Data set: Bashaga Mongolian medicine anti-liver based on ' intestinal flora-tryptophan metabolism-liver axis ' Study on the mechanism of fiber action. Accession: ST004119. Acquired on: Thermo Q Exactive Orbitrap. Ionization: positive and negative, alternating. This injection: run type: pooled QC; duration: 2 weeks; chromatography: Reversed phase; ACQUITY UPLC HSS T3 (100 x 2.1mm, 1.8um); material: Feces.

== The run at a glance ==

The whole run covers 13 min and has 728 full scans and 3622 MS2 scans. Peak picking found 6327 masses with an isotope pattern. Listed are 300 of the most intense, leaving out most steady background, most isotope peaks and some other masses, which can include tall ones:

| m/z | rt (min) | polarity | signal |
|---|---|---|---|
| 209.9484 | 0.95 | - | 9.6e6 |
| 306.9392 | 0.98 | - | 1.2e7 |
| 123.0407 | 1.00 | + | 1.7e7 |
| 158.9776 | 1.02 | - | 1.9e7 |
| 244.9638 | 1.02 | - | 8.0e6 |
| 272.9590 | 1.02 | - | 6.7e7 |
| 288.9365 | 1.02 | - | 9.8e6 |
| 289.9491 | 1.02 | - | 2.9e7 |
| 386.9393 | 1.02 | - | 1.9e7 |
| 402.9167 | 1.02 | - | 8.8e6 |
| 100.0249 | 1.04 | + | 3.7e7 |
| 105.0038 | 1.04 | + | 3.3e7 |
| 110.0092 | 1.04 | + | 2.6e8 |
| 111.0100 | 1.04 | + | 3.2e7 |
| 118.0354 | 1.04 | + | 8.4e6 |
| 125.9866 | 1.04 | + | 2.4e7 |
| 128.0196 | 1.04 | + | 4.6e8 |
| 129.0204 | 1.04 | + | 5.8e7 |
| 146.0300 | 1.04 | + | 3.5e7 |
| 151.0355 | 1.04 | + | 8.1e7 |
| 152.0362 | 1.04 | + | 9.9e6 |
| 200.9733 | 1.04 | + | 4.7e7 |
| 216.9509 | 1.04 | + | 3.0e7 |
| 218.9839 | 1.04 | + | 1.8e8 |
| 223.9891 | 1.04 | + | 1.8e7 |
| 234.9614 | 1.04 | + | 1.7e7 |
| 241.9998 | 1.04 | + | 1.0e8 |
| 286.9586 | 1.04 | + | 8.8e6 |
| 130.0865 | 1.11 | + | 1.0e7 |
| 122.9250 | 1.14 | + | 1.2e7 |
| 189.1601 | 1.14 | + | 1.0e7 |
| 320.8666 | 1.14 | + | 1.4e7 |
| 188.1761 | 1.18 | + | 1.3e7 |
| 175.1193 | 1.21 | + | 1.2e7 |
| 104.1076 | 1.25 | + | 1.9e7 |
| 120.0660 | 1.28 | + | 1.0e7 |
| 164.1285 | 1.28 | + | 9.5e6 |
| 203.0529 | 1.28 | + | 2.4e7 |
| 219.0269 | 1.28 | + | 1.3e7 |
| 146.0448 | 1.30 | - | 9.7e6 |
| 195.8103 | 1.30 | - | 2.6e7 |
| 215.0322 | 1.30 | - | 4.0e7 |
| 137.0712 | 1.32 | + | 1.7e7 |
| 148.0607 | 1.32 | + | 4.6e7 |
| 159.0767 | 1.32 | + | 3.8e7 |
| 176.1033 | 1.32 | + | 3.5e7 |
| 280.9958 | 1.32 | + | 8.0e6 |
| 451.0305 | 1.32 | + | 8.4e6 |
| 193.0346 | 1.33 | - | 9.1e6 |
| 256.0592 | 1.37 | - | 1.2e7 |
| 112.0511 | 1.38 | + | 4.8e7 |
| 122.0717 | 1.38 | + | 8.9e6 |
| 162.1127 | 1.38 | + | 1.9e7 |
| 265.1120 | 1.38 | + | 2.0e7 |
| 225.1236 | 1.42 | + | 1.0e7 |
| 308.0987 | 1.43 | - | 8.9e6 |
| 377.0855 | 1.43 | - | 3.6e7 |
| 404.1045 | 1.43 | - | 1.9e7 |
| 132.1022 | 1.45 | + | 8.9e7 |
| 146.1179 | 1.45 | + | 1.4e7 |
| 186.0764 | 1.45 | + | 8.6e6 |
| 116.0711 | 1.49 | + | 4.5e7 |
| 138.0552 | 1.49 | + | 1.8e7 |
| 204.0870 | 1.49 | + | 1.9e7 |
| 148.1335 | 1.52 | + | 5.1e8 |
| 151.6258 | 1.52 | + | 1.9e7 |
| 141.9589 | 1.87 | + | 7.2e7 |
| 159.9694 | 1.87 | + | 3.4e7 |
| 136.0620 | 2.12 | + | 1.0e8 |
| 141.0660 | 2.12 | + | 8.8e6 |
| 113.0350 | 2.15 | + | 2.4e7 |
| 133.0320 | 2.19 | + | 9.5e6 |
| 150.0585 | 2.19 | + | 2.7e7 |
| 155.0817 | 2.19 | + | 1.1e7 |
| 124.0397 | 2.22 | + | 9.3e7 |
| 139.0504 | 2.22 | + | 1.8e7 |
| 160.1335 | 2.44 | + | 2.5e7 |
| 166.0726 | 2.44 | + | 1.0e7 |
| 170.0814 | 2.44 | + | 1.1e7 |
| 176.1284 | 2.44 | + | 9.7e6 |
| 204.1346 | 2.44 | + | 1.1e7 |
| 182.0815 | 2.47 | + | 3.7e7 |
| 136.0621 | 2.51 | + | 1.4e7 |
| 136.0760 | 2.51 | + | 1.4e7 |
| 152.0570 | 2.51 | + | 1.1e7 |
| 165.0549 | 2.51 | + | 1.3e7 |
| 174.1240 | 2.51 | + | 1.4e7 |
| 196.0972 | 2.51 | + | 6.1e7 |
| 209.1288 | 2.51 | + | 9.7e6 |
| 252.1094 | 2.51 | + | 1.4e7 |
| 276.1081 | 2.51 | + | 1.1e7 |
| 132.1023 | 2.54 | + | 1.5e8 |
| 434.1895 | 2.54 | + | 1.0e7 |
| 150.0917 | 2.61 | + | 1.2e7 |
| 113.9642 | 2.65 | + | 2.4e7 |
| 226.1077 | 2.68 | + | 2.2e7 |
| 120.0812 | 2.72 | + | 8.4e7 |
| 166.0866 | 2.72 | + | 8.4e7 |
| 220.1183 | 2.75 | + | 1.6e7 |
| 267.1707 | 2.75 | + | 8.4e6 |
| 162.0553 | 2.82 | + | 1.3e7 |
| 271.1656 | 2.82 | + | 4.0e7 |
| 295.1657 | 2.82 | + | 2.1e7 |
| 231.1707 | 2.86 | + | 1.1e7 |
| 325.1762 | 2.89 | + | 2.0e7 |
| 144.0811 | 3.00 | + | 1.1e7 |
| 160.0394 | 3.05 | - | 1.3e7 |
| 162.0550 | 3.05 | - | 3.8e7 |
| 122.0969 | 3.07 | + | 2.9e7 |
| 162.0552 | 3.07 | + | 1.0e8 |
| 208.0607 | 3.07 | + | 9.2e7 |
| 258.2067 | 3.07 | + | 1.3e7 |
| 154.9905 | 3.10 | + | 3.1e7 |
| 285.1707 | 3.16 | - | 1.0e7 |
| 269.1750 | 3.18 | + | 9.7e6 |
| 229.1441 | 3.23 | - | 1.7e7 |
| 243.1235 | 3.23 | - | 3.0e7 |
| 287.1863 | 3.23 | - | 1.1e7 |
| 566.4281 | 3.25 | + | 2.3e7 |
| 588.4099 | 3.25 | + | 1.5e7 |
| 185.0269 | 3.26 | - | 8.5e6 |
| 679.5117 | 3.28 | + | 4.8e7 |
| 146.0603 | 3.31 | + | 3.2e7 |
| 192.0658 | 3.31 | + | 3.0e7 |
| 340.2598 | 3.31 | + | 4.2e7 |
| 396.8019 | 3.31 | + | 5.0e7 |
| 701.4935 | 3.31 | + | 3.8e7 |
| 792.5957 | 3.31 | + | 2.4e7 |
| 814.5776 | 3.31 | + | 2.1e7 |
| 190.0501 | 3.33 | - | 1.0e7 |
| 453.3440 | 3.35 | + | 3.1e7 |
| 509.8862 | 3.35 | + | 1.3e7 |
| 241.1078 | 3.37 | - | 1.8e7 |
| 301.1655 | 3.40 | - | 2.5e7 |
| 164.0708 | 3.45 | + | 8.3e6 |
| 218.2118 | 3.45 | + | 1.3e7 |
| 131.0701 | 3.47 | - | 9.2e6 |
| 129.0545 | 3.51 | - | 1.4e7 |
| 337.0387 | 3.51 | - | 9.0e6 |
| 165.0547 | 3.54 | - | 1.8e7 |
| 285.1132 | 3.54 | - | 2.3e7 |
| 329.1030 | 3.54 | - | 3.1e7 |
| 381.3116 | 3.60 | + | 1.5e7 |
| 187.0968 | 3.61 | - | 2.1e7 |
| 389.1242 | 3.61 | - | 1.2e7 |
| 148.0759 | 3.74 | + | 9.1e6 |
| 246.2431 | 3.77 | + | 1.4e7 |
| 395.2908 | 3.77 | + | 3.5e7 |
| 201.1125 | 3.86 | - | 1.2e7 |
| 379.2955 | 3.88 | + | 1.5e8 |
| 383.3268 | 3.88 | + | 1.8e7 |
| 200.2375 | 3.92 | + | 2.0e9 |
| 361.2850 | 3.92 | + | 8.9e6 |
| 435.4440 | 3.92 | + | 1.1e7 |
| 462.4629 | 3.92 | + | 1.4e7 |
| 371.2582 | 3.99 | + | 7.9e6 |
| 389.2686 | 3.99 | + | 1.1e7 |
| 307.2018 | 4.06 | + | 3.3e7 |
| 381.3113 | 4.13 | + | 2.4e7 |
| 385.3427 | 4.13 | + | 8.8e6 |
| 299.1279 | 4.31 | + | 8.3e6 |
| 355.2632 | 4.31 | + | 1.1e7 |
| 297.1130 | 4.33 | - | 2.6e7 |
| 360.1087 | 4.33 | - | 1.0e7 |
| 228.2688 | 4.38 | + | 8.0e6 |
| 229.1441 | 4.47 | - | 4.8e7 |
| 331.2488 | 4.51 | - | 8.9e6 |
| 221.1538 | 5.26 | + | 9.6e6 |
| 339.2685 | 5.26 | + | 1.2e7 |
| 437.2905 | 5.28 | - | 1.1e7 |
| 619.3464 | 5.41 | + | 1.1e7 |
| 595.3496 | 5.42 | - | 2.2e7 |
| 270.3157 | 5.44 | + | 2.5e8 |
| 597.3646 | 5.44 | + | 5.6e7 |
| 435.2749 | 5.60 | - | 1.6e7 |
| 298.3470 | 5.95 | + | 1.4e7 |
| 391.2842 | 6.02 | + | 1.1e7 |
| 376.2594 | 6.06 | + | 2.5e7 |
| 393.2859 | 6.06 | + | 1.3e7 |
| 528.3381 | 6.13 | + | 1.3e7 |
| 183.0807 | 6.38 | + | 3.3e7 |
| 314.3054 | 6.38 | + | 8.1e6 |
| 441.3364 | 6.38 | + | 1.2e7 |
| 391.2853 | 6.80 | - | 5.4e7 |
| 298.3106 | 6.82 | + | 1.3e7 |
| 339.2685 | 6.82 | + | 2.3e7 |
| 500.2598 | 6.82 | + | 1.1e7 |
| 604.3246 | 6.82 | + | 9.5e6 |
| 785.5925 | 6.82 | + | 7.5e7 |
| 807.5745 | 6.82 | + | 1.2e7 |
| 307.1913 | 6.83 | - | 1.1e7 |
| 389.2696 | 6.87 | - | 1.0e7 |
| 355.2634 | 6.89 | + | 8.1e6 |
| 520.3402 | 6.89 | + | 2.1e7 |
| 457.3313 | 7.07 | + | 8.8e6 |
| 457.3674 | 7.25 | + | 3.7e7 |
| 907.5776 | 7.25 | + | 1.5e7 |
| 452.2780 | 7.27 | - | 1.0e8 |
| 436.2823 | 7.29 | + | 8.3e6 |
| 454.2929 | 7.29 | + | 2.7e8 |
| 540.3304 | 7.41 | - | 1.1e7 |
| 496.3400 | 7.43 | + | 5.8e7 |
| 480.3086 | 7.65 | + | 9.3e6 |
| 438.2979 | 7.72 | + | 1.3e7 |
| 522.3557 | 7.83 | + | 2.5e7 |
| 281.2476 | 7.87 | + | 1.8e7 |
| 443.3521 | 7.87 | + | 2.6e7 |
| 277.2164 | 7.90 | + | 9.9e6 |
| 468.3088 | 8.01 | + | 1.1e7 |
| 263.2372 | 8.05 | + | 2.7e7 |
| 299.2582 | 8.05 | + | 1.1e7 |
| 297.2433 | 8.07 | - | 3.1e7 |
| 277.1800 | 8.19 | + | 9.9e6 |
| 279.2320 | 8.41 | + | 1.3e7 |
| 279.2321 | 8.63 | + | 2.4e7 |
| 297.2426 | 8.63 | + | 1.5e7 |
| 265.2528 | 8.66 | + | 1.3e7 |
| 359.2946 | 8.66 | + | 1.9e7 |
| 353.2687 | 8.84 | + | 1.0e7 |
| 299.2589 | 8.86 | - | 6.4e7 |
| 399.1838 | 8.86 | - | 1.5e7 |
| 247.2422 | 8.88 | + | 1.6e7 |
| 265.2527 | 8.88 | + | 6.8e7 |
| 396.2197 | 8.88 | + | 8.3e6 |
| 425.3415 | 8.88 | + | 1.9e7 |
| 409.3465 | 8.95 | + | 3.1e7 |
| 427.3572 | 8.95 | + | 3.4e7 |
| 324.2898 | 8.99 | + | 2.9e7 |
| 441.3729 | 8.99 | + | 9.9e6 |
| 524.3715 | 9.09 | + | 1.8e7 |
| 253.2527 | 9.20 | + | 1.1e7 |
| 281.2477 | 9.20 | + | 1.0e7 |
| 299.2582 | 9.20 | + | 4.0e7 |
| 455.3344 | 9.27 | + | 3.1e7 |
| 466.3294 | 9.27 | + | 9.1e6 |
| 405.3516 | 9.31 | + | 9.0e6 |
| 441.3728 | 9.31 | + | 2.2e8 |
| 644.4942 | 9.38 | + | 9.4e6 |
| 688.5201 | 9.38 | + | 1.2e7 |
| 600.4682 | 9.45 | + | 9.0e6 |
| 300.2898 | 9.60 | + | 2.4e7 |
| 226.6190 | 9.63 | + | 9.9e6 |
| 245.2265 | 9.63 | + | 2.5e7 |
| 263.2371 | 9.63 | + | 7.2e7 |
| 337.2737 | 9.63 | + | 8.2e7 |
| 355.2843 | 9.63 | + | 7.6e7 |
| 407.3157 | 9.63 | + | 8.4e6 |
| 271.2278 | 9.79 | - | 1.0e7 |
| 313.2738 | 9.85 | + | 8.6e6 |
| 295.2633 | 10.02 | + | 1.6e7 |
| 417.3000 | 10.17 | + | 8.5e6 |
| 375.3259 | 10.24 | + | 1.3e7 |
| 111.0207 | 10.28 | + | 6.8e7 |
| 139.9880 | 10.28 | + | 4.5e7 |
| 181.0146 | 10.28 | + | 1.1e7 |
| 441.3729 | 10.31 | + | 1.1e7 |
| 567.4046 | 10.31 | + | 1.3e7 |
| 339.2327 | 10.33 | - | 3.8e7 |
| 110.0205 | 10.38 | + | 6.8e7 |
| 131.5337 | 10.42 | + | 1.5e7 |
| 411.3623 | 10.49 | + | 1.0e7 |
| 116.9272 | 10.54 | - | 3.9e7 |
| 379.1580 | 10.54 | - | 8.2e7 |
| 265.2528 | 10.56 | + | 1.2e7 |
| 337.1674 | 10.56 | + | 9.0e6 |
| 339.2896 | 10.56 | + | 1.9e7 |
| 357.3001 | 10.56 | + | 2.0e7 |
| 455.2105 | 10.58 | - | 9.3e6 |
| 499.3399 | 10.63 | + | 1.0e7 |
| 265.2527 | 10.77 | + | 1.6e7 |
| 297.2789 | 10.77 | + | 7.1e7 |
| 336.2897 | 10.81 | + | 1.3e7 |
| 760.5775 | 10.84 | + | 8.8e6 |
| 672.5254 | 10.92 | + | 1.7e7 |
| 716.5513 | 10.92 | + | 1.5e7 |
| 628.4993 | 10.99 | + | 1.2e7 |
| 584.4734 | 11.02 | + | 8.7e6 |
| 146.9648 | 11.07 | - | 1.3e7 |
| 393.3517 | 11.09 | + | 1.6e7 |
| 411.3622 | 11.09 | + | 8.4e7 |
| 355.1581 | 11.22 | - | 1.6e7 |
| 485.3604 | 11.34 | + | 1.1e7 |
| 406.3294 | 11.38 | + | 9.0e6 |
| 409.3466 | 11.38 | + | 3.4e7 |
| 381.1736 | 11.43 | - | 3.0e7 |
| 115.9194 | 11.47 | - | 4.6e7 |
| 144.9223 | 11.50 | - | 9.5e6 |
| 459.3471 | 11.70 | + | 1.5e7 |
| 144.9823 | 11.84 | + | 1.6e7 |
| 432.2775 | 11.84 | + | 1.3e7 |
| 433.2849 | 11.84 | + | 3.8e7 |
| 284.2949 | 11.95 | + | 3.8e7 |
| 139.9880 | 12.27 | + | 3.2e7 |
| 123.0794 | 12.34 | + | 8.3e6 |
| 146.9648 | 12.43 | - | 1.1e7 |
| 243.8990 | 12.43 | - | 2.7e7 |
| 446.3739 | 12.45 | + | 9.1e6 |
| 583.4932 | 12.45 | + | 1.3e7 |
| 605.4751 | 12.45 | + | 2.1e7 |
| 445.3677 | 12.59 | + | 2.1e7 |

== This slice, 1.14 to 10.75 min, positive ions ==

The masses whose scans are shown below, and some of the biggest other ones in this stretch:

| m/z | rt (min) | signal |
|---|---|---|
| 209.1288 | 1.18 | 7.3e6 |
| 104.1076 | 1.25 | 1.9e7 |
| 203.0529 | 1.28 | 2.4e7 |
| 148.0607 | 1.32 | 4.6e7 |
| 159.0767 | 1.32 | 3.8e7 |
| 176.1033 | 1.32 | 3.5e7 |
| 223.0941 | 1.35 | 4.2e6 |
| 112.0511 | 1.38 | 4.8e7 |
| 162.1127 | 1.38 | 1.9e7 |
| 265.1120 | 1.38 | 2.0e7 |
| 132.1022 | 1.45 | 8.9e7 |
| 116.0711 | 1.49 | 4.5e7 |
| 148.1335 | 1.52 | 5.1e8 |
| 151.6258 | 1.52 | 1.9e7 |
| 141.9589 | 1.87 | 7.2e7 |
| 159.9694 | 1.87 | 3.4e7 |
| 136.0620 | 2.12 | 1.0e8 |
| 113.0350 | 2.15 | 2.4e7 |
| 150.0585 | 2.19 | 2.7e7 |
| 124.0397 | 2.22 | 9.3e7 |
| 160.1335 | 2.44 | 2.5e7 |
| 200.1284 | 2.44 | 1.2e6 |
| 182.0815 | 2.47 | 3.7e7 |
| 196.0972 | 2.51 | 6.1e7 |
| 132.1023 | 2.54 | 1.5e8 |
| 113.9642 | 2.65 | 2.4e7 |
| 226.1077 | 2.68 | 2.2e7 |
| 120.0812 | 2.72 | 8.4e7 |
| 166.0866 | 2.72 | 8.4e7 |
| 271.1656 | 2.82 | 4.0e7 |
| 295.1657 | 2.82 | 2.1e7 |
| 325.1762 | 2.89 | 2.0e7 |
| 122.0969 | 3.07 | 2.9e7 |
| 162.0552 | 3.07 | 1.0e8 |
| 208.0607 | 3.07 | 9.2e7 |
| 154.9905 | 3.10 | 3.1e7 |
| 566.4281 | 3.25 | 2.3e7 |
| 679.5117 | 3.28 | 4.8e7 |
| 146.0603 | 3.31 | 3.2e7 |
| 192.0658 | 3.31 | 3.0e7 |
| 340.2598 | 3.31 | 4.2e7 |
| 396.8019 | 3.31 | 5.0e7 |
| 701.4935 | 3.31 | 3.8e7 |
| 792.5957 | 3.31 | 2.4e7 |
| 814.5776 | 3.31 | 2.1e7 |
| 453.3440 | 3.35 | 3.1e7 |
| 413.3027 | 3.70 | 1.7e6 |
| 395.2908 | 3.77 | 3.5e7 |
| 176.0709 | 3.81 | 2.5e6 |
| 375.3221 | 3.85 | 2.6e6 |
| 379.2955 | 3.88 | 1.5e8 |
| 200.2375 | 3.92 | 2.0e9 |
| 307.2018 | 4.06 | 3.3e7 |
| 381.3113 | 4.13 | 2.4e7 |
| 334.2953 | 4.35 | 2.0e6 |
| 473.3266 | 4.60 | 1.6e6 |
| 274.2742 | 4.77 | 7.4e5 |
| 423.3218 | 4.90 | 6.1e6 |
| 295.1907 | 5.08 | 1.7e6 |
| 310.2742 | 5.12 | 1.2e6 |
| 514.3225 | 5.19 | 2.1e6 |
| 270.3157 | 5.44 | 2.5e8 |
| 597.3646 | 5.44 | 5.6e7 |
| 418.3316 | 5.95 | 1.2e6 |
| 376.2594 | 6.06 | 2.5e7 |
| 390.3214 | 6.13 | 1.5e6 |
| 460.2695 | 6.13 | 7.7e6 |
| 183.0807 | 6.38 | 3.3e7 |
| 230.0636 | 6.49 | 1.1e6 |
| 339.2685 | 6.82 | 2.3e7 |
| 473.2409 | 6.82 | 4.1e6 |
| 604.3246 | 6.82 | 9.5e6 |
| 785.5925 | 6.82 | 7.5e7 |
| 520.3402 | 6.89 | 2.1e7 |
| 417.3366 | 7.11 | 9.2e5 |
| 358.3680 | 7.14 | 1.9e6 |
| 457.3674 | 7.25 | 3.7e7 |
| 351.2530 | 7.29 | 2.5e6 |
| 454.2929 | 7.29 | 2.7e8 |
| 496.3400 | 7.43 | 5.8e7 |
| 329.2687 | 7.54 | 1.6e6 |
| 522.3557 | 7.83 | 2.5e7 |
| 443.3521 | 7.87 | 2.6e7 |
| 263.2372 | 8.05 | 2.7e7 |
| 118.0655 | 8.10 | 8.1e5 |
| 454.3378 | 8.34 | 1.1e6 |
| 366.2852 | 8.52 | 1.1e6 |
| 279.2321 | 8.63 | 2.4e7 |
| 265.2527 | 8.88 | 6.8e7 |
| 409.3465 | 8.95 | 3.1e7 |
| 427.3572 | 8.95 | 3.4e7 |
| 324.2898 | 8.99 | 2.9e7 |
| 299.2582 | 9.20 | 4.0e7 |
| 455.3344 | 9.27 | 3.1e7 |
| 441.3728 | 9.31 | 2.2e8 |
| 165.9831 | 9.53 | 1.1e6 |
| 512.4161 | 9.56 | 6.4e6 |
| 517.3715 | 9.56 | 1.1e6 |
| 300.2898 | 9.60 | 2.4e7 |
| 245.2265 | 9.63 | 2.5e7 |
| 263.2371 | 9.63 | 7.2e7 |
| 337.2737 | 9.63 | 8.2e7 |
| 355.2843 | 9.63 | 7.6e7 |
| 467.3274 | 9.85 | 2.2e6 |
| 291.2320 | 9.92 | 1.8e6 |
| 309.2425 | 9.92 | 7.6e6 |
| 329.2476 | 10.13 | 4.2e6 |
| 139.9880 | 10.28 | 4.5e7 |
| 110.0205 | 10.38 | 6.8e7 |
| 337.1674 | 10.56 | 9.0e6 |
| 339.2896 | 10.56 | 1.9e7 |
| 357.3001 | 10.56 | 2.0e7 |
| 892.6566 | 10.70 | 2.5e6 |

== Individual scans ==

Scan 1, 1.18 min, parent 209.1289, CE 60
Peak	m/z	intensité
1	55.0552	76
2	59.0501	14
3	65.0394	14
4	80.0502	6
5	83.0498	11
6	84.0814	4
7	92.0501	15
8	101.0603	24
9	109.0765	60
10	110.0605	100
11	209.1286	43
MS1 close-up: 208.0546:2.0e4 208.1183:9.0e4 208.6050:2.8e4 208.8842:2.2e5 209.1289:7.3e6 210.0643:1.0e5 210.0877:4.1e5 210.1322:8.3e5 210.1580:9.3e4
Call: Tentative composition C11H17N2O2+. (p = 0.82)

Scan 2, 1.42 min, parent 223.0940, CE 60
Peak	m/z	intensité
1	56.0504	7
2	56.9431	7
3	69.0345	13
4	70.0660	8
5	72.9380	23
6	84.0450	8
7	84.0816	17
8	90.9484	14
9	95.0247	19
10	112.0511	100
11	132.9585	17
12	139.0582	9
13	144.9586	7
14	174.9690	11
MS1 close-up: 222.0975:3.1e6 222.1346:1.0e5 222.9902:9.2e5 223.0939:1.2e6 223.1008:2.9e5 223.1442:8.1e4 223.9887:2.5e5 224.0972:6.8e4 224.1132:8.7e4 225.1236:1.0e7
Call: [2M+H]+ of C4H5N3O; best candidate, uncertain: Cytosine, N=c1ccnc(O)[nH]1. Another ion of the same compound would help confirm this. (p = 0.70) The spectrum may be mixed.

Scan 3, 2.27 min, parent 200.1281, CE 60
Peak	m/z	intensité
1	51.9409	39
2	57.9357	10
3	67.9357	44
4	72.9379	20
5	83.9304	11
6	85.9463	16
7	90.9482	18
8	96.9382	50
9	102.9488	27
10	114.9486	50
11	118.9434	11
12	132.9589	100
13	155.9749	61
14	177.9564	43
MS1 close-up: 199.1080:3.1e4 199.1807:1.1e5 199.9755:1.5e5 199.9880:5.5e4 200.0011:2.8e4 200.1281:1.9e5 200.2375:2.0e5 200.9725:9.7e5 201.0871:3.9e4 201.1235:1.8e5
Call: Tentative composition C10H18NO3+. Another ion of the same compound would help confirm this. Some main peaks are unassigned, so the spectrum may be mixed. The spectrum may be mixed.

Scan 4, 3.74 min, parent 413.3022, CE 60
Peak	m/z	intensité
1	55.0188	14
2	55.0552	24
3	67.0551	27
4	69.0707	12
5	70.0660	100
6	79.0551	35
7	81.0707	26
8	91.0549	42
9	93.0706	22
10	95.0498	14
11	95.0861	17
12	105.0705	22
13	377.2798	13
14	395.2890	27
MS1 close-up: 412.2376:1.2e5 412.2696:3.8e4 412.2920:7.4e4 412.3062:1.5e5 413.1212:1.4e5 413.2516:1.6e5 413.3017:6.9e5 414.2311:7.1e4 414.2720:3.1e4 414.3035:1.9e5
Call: Fragments with one fitting formula: 91.0549 C7H7+, 81.0707 C6H9+, 79.0551 C6H7+, 70.0660 C4H8N+, 67.0551 C5H7+. Commonly read as 91.0549 (benzyl or tropylium), 70.0660 (proline immonium), though other structures fit. Ranked ion formulas (unconfirmed): C22H41N2O5+ 0.76. Top candidate: [M+H]+ of C22H40N2O5. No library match.

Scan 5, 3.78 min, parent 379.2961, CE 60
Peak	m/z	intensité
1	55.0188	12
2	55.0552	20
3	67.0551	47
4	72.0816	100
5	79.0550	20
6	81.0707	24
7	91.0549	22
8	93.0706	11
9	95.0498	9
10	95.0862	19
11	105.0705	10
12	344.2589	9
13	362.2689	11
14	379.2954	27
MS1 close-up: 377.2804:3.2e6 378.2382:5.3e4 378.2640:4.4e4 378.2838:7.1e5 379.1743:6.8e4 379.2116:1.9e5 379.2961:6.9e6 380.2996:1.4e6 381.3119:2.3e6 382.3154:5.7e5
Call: Ion formula C22H39N2O3+; adduct and structure open. (p = 0.99)

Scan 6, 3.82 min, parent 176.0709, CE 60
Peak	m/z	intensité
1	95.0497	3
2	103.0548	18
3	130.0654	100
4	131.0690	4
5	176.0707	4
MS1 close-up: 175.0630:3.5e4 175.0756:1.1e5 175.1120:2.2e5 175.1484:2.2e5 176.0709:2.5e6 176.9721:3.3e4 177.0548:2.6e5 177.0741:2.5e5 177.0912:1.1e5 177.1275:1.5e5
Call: Ion formula C10H10NO2+; adduct and structure open. (p = 1.00) Class: Indoles and derivatives. May be an in-source fragment.

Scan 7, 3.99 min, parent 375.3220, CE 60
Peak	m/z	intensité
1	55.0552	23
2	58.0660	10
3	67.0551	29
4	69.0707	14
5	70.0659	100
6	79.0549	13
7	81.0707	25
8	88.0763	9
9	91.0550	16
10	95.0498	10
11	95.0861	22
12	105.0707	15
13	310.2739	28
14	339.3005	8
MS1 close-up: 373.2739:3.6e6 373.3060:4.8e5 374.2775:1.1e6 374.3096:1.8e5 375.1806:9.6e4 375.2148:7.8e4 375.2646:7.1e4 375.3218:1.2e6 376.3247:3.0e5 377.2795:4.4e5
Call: Ion C20H43N2O4+, likely [M+H]+ of C20H42N2O4; structure open. (p = 0.72)

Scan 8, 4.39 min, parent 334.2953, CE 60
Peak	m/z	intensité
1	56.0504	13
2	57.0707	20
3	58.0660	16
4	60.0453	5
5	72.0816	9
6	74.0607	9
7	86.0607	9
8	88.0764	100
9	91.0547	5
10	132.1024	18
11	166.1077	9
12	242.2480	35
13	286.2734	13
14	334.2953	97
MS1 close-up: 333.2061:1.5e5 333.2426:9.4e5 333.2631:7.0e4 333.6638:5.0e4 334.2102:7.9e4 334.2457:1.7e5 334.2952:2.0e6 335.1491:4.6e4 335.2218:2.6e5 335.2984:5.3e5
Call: Ion formula C18H40NO4+; adduct and structure open. (p = 0.97) Class: Organonitrogen compounds.

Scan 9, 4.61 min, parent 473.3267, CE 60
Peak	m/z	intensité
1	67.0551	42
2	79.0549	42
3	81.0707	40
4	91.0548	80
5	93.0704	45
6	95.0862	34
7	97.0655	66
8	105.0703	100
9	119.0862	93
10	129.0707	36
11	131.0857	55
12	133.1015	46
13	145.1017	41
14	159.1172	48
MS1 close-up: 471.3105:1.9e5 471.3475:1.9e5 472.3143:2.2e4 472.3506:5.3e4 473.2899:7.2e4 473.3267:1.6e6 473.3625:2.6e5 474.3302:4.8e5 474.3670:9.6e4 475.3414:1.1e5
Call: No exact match. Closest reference: Enoxolone, CC1(C(=O)O)CCC2(C)CCC3(C)C(=C2C1)CC(=O)C1C2(C)CCC(O)C(C)(C)C2CCC13C ([M+H]+ 471.3469), shifted by +1.9793 (+O -CH2). Likely C29H44O5, observed as [M+H]+. The link is tentative.

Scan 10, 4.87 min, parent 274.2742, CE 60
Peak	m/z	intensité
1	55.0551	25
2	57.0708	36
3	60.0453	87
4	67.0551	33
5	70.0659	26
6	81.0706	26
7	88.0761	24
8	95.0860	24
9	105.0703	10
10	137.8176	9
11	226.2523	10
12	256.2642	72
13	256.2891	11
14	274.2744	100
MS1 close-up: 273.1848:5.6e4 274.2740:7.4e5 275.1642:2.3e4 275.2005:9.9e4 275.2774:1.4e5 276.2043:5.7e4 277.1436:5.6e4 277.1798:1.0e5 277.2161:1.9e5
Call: Ion formula C16H36NO2+; adduct and structure open. (p = 1.00).
Structure candidates for C16H32O2 [M+NH4]+, most likely first: Palmitic acid, CCCCCCCCCCCCCCCC(=O)O: 21%; something else: 79%

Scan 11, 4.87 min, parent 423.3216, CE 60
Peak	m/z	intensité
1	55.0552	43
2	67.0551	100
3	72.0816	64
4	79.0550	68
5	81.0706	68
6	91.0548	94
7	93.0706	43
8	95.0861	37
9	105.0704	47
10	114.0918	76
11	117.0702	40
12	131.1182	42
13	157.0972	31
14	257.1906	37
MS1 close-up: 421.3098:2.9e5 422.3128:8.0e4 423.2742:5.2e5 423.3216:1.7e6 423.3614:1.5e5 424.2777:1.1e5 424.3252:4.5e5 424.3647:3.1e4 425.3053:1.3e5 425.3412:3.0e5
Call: Tentative composition C24H43N2O4+. (p = 0.69)

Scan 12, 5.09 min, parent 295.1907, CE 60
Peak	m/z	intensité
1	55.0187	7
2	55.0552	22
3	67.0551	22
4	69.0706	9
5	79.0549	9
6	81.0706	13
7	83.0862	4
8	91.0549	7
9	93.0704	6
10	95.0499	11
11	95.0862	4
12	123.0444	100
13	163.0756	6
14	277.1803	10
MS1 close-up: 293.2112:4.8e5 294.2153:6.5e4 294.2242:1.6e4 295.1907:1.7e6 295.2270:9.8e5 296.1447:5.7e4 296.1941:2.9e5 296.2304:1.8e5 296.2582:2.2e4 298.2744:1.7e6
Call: Ion C17H27O4+, likely [M+H]+ of C17H26O4; structure open. (p = 0.95).
Structure candidates for C17H26O4 [M+H]+, most likely first: O=C(O)CCCCCCCCCCc1cc(O)cc(O)c1 (in silico): 12%; 11-(3,4-dihydroxyphenyl)undecanoic acid, O=C(O)CCCCCCCCCCc1ccc(O)c(O)c1: 4%; 1-(3,5-dihydroxyphenyl)nonan-2-yl acetate, CCCCCCCC(Cc1cc(O)cc(O)c1)OC(C)=O: 3%; something else: 81%

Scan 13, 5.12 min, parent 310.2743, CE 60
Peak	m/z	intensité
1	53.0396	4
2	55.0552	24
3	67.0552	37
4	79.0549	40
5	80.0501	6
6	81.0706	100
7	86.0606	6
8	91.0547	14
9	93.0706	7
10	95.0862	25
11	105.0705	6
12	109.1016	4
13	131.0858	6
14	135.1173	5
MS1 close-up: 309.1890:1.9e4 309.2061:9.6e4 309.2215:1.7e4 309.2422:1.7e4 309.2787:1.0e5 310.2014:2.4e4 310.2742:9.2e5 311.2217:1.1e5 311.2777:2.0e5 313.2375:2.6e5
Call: Ion formula C19H36NO2+; adduct and structure open. (p = 0.99)

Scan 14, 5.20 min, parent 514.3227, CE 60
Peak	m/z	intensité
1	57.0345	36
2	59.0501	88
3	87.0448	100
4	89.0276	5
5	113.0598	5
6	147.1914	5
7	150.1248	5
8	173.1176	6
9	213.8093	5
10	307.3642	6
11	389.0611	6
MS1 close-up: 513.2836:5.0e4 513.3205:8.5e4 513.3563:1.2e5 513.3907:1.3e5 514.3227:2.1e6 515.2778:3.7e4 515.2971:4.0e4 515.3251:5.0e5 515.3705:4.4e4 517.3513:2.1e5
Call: Fragments with one fitting formula: 150.1248 C5H16N3O2+, 87.0448 C4H7O2+. No formula scored well. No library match.

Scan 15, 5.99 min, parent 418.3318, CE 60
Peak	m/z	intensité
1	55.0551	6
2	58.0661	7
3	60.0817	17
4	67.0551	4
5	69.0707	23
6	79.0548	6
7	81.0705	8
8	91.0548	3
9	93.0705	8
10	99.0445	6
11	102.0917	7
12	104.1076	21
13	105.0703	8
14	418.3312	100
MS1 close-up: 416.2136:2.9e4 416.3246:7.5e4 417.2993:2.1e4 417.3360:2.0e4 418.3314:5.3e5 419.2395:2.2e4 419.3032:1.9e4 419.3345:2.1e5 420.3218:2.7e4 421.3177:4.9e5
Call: Fragments with one fitting formula: 105.0703 C8H9+, 104.1076 C5H14NO+, 93.0705 C7H9+, 81.0705 C6H9+, 69.0707 C5H9+. Commonly read as 104.1076 (choline), though other structures fit. No formula scored well. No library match.

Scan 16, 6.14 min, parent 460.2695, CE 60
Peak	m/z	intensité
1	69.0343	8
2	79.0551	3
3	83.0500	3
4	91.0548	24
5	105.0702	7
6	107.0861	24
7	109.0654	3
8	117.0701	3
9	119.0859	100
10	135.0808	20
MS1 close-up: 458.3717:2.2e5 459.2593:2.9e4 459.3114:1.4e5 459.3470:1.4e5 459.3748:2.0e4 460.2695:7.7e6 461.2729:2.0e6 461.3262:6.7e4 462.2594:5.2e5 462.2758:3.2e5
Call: The ion is best explained as C26H38NO6+.

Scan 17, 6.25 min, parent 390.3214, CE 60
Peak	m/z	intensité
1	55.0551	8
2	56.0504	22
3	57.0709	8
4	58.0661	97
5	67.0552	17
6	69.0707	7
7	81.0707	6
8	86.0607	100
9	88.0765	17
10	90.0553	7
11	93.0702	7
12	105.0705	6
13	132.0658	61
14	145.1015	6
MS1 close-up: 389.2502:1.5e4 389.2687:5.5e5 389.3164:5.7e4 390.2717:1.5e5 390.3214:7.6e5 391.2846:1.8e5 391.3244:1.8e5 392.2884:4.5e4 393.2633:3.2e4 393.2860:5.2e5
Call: Ion C21H44NO5+, likely [M+H]+ of C21H43NO5; structure open. (p = 0.93)

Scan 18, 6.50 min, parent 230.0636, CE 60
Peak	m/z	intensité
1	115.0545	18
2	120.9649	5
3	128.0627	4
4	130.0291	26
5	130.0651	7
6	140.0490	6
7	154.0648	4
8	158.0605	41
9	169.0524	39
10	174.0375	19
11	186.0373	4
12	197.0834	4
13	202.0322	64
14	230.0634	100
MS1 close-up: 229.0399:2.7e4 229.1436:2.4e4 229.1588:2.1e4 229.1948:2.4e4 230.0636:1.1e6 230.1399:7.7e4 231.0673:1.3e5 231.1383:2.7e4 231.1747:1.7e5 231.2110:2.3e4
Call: Ion formula C13H12NOS+; adduct and structure open. (p = 0.94)

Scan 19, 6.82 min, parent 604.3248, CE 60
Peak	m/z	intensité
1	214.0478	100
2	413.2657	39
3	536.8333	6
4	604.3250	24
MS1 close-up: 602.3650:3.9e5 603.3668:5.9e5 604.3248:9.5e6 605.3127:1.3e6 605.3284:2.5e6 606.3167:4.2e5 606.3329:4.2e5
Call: Ion C34H47NNaO7+, likely [M+Na]+ of C34H47NO7; structure open. (p = 0.91) Class: Steroids and steroid derivatives. Another ion of the same compound would help confirm this.

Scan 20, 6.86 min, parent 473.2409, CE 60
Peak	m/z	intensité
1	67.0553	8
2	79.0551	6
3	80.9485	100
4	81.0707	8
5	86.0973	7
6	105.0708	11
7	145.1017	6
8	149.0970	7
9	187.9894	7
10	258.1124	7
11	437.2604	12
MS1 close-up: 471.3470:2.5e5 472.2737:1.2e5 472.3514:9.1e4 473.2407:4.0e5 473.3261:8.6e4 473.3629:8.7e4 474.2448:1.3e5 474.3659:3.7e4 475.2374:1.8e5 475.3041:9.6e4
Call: Fragments with one fitting formula: 149.0970 C10H13O+, 145.1017 C11H13+, 105.0708 C8H9+, 86.0973 C5H12N+, 81.0707 C6H9+. No formula scored well. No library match.

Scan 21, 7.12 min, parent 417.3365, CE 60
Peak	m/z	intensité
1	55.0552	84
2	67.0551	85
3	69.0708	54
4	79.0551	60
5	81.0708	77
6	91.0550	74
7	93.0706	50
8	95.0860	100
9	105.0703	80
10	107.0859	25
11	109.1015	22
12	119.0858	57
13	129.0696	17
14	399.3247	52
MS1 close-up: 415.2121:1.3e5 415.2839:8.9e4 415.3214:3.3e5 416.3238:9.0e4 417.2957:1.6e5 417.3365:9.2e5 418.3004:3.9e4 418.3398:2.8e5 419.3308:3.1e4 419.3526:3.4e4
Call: Ion C27H45O3+, likely [M+H]+ of C27H44O3; structure open. (p = 0.74). Class: Steroids and steroid derivatives.
Structure candidates for C27H44O3 [M+H]+, most likely first: Calcitriol, C=C1C(=CC=C2CCCC3(C)C2CCC3C(C)CCCC(C)(C)O)CC(O)CC1O: 18%; Secalciferol, C=C1CCC(O)CC1=CC=C1CCCC2(C)C1CCC2C(C)CCC(O)C(C)(C)O: 9%; 3beta,26-dihydroxycholest-5-en-7-one, CC(CO)CCCC(C)C1CCC2C3C(=O)C=C4CC(O)CCC4(C)C3CCC12C: 7%; CCC1(O)CCC2(C)C(=CC(=O)C3C2CCC2(C)C(CCCC(C)(C)O)CCC32)C1: 6%; 7-keto-25-hydroxycholesterol, CC(CCCC(C)(C)O)C1CCC2C3C(=O)C=C4CC(O)CCC4(C)C3CCC12C: 5%; something else: 55%

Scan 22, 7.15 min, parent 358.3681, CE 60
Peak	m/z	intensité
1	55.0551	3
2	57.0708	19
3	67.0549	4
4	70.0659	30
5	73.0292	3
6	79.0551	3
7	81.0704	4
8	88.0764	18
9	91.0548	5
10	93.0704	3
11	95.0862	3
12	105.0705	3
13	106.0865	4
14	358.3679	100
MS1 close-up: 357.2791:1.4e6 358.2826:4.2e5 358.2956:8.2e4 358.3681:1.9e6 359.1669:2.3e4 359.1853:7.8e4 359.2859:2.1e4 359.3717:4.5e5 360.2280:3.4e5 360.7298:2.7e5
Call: Ion formula C22H48NO2+; adduct and structure open. (p = 1.00)

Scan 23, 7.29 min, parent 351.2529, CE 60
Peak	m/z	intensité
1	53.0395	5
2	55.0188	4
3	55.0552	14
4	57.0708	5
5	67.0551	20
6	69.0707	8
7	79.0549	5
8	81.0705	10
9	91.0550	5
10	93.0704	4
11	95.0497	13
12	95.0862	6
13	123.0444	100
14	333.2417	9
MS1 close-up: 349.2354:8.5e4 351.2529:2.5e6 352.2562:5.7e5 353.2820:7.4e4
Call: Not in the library, but it fragments like [1-(3,5-dihydroxyphenyl)-12-hydroxytridecan-2-yl] acetate (CC(=O)OC(CCCCCCCCCC(C)O)Cc1cc(O)cc(O)c1) offset by -15.9949 = -O. Ion C21H35O4+, neutral C21H34O4. The formula is firmer than the structure.

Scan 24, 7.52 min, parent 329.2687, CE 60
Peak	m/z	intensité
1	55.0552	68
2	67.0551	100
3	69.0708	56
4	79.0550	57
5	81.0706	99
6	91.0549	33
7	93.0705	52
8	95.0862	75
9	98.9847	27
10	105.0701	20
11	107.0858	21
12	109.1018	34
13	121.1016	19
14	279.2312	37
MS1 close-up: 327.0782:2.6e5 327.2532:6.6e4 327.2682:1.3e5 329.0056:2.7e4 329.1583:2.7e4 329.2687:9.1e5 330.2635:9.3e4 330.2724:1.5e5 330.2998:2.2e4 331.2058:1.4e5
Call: Ion C19H37O4+, likely [M+H]+ of C19H36O4; structure open. (p = 0.84)

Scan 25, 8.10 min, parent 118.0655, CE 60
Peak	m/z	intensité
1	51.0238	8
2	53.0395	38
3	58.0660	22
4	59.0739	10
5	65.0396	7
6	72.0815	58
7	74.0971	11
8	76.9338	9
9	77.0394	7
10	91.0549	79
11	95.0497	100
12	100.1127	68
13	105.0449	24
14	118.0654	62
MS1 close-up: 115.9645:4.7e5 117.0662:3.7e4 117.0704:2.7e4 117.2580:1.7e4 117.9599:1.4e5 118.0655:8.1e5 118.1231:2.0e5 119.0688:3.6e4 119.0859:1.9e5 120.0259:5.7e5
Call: Neutral losses: HCN to 91.0549. Ion formula C8H8N+; adduct and structure open.

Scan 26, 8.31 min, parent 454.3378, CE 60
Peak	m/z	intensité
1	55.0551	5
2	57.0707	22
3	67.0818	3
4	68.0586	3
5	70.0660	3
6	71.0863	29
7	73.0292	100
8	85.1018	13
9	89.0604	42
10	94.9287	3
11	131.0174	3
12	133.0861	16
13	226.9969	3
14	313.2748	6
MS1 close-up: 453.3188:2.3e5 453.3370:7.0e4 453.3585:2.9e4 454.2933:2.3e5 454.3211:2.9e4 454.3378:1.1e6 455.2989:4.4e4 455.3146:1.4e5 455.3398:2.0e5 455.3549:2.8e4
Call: Tentative composition C22H48NO8+. (p = 0.53)

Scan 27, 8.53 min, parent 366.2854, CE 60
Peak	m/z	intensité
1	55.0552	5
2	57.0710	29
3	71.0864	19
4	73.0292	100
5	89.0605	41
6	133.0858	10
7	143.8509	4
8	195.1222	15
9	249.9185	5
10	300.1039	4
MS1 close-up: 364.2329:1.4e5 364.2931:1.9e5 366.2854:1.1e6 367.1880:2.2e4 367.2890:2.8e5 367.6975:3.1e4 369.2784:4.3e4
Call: Ion C18H40NO6+, likely [M+NH4]+ of C18H36O6; structure open. (p = 0.95)

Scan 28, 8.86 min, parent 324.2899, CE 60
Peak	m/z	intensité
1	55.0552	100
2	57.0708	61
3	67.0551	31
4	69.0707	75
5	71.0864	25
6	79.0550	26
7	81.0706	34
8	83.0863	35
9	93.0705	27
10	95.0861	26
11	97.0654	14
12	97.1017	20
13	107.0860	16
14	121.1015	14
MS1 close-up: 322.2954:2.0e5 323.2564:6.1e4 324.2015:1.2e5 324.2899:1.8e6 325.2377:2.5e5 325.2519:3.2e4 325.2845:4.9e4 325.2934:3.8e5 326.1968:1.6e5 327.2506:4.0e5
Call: Ion formula C20H38NO2+; adduct and structure open. (p = 1.00)

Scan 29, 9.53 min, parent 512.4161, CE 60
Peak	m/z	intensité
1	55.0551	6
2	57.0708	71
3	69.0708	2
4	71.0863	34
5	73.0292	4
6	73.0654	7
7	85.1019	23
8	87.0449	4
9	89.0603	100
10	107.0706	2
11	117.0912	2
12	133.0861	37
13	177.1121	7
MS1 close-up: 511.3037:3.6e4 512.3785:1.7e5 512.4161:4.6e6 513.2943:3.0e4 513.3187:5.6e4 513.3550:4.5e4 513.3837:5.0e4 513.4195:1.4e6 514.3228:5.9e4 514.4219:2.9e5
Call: Tentatively Dodecylheptaglycol, CCCCCCCCCCCCOCCOCCOCCOCCOCCOCCOCCO or a related isomer (C26H54O8, [M+NH4]+). (p = 0.53) Class: Organooxygen compounds.

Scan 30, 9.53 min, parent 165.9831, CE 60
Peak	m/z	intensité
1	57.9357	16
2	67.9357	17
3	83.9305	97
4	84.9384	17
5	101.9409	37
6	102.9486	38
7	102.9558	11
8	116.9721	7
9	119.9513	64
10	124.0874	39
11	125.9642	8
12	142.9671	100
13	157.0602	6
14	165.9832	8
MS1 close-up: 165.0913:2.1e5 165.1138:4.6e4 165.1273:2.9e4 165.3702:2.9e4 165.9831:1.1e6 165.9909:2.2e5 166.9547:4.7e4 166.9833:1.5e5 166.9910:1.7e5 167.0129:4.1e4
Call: Likely inorganic or metal-containing ion. (p = 0.80)

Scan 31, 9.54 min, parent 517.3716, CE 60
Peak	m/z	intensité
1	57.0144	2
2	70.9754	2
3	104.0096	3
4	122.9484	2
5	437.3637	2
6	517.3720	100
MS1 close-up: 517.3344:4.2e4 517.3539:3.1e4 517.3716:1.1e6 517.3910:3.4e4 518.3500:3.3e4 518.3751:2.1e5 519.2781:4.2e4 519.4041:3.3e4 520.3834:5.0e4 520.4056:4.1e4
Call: Comes out with scan 29, and together they fit one molecule, C26H54O8, as [M+NH4]+ there and [M+Na]+ here. That would make the ion C26H54NaO8+.

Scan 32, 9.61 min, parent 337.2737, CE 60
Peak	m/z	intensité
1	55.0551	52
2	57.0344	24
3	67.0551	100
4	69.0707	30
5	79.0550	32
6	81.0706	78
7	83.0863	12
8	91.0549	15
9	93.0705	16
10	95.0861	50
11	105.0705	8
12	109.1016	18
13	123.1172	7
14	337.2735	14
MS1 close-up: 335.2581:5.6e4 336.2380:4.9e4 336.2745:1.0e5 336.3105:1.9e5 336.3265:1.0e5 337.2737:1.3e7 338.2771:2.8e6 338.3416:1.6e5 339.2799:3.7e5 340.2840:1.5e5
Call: Ion formula C21H37O3+; adduct and structure open. May be an in-source fragment. (p = 1.00)

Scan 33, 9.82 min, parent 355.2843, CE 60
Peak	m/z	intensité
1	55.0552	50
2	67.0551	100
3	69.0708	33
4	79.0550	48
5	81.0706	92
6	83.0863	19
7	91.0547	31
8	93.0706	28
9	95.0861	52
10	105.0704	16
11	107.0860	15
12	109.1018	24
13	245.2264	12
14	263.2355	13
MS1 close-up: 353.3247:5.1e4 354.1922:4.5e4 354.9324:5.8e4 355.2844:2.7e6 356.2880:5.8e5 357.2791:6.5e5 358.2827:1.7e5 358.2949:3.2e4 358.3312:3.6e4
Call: Level 3: C21H38O4 | [M+H]+ | MG 18:2 or isomer.

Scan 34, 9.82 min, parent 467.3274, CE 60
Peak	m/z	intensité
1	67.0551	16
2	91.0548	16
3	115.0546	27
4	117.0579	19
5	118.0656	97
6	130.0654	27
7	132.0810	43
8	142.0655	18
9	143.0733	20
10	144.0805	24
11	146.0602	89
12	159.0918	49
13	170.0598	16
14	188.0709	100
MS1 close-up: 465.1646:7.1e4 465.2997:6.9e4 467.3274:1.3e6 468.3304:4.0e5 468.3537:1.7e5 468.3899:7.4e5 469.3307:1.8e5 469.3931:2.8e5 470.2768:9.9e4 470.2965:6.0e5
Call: Ion formula C29H43N2O3+; adduct and structure open. (p = 1.00) Class: Carboxylic acids and derivatives.

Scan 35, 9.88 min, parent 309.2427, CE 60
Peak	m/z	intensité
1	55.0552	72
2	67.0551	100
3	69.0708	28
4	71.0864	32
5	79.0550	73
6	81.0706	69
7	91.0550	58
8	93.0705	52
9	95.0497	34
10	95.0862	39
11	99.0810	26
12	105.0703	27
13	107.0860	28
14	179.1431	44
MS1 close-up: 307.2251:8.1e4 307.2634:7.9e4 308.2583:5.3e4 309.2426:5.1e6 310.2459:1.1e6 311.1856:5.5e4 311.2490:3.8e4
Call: A weak lead: FA 18:3;O methyl ester, C19H32O3, [M+H]+. (p = 0.62)

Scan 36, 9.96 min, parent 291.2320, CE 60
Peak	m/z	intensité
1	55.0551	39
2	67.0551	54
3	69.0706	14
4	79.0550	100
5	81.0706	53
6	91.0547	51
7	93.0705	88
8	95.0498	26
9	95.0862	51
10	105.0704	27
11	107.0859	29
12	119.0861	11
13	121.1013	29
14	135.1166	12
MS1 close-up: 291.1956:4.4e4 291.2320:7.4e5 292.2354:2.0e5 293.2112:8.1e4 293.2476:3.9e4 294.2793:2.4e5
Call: Appears at about the same time as scan 35, and together they fit one molecule, C19H32O3, as [M+H]+ there and [M+H-H2O]+ here. The ion is then C19H31O2+.

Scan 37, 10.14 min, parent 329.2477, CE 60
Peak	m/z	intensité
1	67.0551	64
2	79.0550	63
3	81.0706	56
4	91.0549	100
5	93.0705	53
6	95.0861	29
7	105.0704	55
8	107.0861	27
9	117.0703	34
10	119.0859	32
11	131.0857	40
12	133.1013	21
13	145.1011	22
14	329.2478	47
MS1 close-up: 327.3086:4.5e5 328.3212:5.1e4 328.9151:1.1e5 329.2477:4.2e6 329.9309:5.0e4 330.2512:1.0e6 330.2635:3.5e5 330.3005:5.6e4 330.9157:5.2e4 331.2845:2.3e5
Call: [M+H]+ of FA 22:6, C22H32O2; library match, given at the level the spectrum supports.

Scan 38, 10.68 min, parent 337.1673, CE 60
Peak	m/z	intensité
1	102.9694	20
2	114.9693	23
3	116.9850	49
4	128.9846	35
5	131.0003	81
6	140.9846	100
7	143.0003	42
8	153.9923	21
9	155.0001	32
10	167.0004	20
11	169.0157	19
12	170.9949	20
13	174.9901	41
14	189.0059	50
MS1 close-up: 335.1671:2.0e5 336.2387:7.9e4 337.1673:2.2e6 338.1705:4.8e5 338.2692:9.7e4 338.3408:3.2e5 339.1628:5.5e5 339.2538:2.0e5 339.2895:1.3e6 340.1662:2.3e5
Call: Likely metal adduct ion. (p = 0.53)

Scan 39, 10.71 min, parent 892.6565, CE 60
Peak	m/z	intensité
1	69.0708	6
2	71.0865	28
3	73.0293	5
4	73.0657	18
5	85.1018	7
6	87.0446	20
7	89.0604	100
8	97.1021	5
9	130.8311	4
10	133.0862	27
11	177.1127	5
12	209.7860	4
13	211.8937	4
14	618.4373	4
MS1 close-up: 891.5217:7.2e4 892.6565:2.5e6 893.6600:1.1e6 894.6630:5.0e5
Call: Ion C44H94NO16+, likely [M+NH4]+ of C44H90O16; structure open. (p = 0.90). Class: Organooxygen compounds.
Structure candidates for C44H90O16 [M+NH4]+, most likely first: CCCCCCCCCCCCCCOCCOCCOCCOCCOCCOCCOCCOCCOCCOCCOCCOCCOCCOCCOCCO: 48%; something else: 52%

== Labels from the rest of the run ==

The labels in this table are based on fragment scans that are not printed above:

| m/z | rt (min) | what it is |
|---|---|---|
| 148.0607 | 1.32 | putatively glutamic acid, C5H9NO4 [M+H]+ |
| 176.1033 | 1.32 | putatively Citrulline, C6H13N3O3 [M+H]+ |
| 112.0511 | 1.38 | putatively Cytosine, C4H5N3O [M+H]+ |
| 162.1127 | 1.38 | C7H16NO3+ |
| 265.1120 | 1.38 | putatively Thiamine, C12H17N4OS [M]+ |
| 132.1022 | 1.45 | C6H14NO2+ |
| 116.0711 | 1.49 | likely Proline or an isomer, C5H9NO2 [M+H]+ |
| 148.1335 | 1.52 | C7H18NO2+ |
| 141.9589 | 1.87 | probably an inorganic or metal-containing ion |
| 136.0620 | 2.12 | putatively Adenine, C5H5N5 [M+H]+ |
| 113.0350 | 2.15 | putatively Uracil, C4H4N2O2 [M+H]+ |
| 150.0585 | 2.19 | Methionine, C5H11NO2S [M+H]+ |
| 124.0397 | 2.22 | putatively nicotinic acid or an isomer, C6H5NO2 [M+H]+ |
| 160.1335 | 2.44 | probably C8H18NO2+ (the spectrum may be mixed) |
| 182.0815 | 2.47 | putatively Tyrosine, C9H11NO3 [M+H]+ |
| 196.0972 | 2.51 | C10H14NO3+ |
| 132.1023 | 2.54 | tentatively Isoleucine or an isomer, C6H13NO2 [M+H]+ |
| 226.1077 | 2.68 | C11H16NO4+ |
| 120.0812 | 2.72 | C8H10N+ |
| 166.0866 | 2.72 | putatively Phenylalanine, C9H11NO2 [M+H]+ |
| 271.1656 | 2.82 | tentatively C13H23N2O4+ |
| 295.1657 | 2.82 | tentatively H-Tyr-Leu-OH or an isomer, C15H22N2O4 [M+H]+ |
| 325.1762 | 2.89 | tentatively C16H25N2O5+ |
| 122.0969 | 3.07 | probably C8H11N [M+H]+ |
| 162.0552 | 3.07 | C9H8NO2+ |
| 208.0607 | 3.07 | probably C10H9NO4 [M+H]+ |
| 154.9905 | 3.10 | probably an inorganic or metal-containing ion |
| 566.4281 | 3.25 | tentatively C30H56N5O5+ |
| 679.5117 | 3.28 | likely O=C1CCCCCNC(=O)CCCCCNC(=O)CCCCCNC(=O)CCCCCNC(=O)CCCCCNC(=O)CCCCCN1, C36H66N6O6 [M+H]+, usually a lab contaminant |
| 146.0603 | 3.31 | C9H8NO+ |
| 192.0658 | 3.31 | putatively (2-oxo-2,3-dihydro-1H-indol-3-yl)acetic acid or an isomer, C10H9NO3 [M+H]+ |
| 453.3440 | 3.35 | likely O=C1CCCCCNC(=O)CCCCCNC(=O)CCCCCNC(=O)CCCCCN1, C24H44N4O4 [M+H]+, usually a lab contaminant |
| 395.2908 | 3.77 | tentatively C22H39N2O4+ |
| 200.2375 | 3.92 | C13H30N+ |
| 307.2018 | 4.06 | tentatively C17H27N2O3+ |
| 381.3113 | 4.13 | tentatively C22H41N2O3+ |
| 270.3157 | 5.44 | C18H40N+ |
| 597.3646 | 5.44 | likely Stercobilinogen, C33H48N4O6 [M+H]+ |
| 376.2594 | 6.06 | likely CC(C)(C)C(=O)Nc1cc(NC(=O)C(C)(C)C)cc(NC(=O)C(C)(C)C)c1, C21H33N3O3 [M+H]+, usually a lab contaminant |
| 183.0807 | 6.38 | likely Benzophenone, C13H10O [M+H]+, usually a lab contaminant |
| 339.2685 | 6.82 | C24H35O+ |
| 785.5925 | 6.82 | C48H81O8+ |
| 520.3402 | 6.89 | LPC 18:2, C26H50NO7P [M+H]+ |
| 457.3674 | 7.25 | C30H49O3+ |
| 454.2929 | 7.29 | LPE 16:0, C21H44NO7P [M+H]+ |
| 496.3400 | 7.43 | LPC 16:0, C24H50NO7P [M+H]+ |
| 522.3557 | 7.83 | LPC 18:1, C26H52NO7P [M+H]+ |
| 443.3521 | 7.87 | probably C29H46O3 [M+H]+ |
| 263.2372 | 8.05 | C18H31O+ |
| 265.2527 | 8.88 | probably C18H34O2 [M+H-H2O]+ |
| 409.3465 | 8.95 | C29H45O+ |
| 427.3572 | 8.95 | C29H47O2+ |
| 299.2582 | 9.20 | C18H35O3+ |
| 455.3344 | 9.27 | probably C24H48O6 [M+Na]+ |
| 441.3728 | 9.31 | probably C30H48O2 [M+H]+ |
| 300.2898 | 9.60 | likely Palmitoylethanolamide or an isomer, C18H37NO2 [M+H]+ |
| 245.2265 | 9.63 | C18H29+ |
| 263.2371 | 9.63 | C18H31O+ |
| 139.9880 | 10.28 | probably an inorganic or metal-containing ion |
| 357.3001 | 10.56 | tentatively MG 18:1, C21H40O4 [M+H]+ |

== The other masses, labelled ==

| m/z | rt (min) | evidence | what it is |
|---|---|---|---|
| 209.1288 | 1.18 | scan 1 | tentatively C11H17N2O2+ |
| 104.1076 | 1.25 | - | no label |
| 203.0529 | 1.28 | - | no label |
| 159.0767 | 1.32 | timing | probably [M+H-NH3]+ of the molecule that gives 176.1033 (putatively Citrulline) |
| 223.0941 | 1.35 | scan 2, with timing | probably [2M+H]+ of the molecule that gives 112.0511 (putatively Cytosine) |
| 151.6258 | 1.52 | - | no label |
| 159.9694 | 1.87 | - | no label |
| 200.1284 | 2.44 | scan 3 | tentatively C10H18NO3+ (the spectrum may be mixed) |
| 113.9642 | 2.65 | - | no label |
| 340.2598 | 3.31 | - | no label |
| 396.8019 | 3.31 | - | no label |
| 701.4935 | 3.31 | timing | probably [M+Na]+ of the molecule that gives 679.5117 (C36H66N6O6), usually a lab contaminant |
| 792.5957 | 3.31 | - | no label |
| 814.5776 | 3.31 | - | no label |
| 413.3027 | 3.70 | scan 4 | no label |
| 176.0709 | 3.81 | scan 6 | C10H10NO2+ |
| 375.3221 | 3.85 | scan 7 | probably C20H42N2O4 [M+H]+ |
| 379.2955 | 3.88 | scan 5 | C22H39N2O3+ |
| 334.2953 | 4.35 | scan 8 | C18H40NO4+ |
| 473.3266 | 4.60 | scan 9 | probably C29H44O5 [M+H]+ |
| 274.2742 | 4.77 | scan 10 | C16H36NO2+ |
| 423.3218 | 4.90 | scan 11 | tentatively C24H43N2O4+ |
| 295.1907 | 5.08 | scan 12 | probably C17H26O4 [M+H]+ |
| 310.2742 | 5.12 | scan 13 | C19H36NO2+ |
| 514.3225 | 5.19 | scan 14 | no label |
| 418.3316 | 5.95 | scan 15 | no label |
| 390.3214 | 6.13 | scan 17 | probably C21H43NO5 [M+H]+ |
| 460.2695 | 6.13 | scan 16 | C26H38NO6+ |
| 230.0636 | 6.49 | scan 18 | C13H12NOS+ |
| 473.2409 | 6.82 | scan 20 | no label |
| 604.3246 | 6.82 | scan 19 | probably C34H47NO7 [M+Na]+ |
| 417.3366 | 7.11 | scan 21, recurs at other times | probably C27H44O3 [M+H]+ (perhaps background, or a peak's tail) |
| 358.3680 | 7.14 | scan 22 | C22H48NO2+ |
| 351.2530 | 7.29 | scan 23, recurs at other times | C21H35O4+ (perhaps background, or a peak's tail) |
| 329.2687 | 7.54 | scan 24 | probably C19H36O4 [M+H]+ |
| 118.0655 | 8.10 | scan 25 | probably C8H8N+ |
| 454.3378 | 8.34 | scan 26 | tentatively C22H48NO8+ |
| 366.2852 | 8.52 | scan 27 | probably C18H36O6 [M+NH4]+ |
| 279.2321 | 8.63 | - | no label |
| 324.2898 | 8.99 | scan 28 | C20H38NO2+ |
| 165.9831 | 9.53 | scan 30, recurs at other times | probably an inorganic or metal-containing ion (perhaps background, or a peak's tail) |
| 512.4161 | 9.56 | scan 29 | tentatively Dodecylheptaglycol or an isomer, C26H54O8 [M+NH4]+, usually a lab contaminant |
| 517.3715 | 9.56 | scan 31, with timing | probably [M+Na]+ of the molecule that gives 512.4161 (tentatively Dodecylheptaglycol or an isomer), usually a lab contaminant |
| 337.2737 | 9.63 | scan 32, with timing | probably [M+H-H2O]+ of the molecule that gives 355.2843 (tentatively MG 18:2 or an isomer) |
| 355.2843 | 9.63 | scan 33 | tentatively MG 18:2 or an isomer, C21H38O4 [M+H]+ |
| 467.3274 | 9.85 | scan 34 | C29H43N2O3+ |
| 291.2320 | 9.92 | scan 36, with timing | probably [M+H-H2O]+ of the molecule that gives 309.2425 (tentatively FA 18:3;O methyl ester) |
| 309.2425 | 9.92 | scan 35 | tentatively FA 18:3;O methyl ester, C19H32O3 [M+H]+ |
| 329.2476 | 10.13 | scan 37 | putatively FA 22:6, C22H32O2 [M+H]+ |
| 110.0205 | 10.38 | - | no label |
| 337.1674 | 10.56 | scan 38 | probably a metal adduct ion |
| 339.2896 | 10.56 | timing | probably [M+H-H2O]+ of the molecule that gives 357.3001 (tentatively MG 18:1) |
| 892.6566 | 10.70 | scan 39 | probably C44H90O16 [M+NH4]+, in a PEG-type series, so probably a contaminant |

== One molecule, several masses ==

- At 1.32 min, 2 masses probably come from one molecule, putatively Citrulline (C6H13N3O3): 176.1033 [M+H]+ and 159.0767 [M+H-NH3]+.
- At 1.38 min, 2 masses probably come from one molecule, putatively Cytosine (C4H5N3O): 112.0511 [M+H]+ and 223.0941 [2M+H]+.
- At 3.28 min, 2 masses probably come from one molecule, likely O=C1CCCCCNC(=O)CCCCCNC(=O)CCCCCNC(=O)CCCCCNC(=O)CCCCCNC(=O)CCCCCN1 (C36H66N6O6), usually a lab contaminant: 679.5117 [M+H]+ and 701.4935 [M+Na]+.
- At 9.56 min, 2 masses probably come from one molecule, tentatively Dodecylheptaglycol or an isomer (C26H54O8), usually a lab contaminant: 512.4161 [M+NH4]+ and 517.3715 [M+Na]+.
- At 9.63 min, 2 masses probably come from one molecule, tentatively MG 18:2 or an isomer (C21H38O4): 355.2843 [M+H]+ and 337.2737 [M+H-H2O]+.
- At 9.92 min, 2 masses probably come from one molecule, tentatively FA 18:3;O methyl ester (C19H32O3): 309.2425 [M+H]+ and 291.2320 [M+H-H2O]+.
- At 10.56 min, 2 masses probably come from one molecule, tentatively MG 18:1 (C21H40O4): 357.3001 [M+H]+ and 339.2896 [M+H-H2O]+.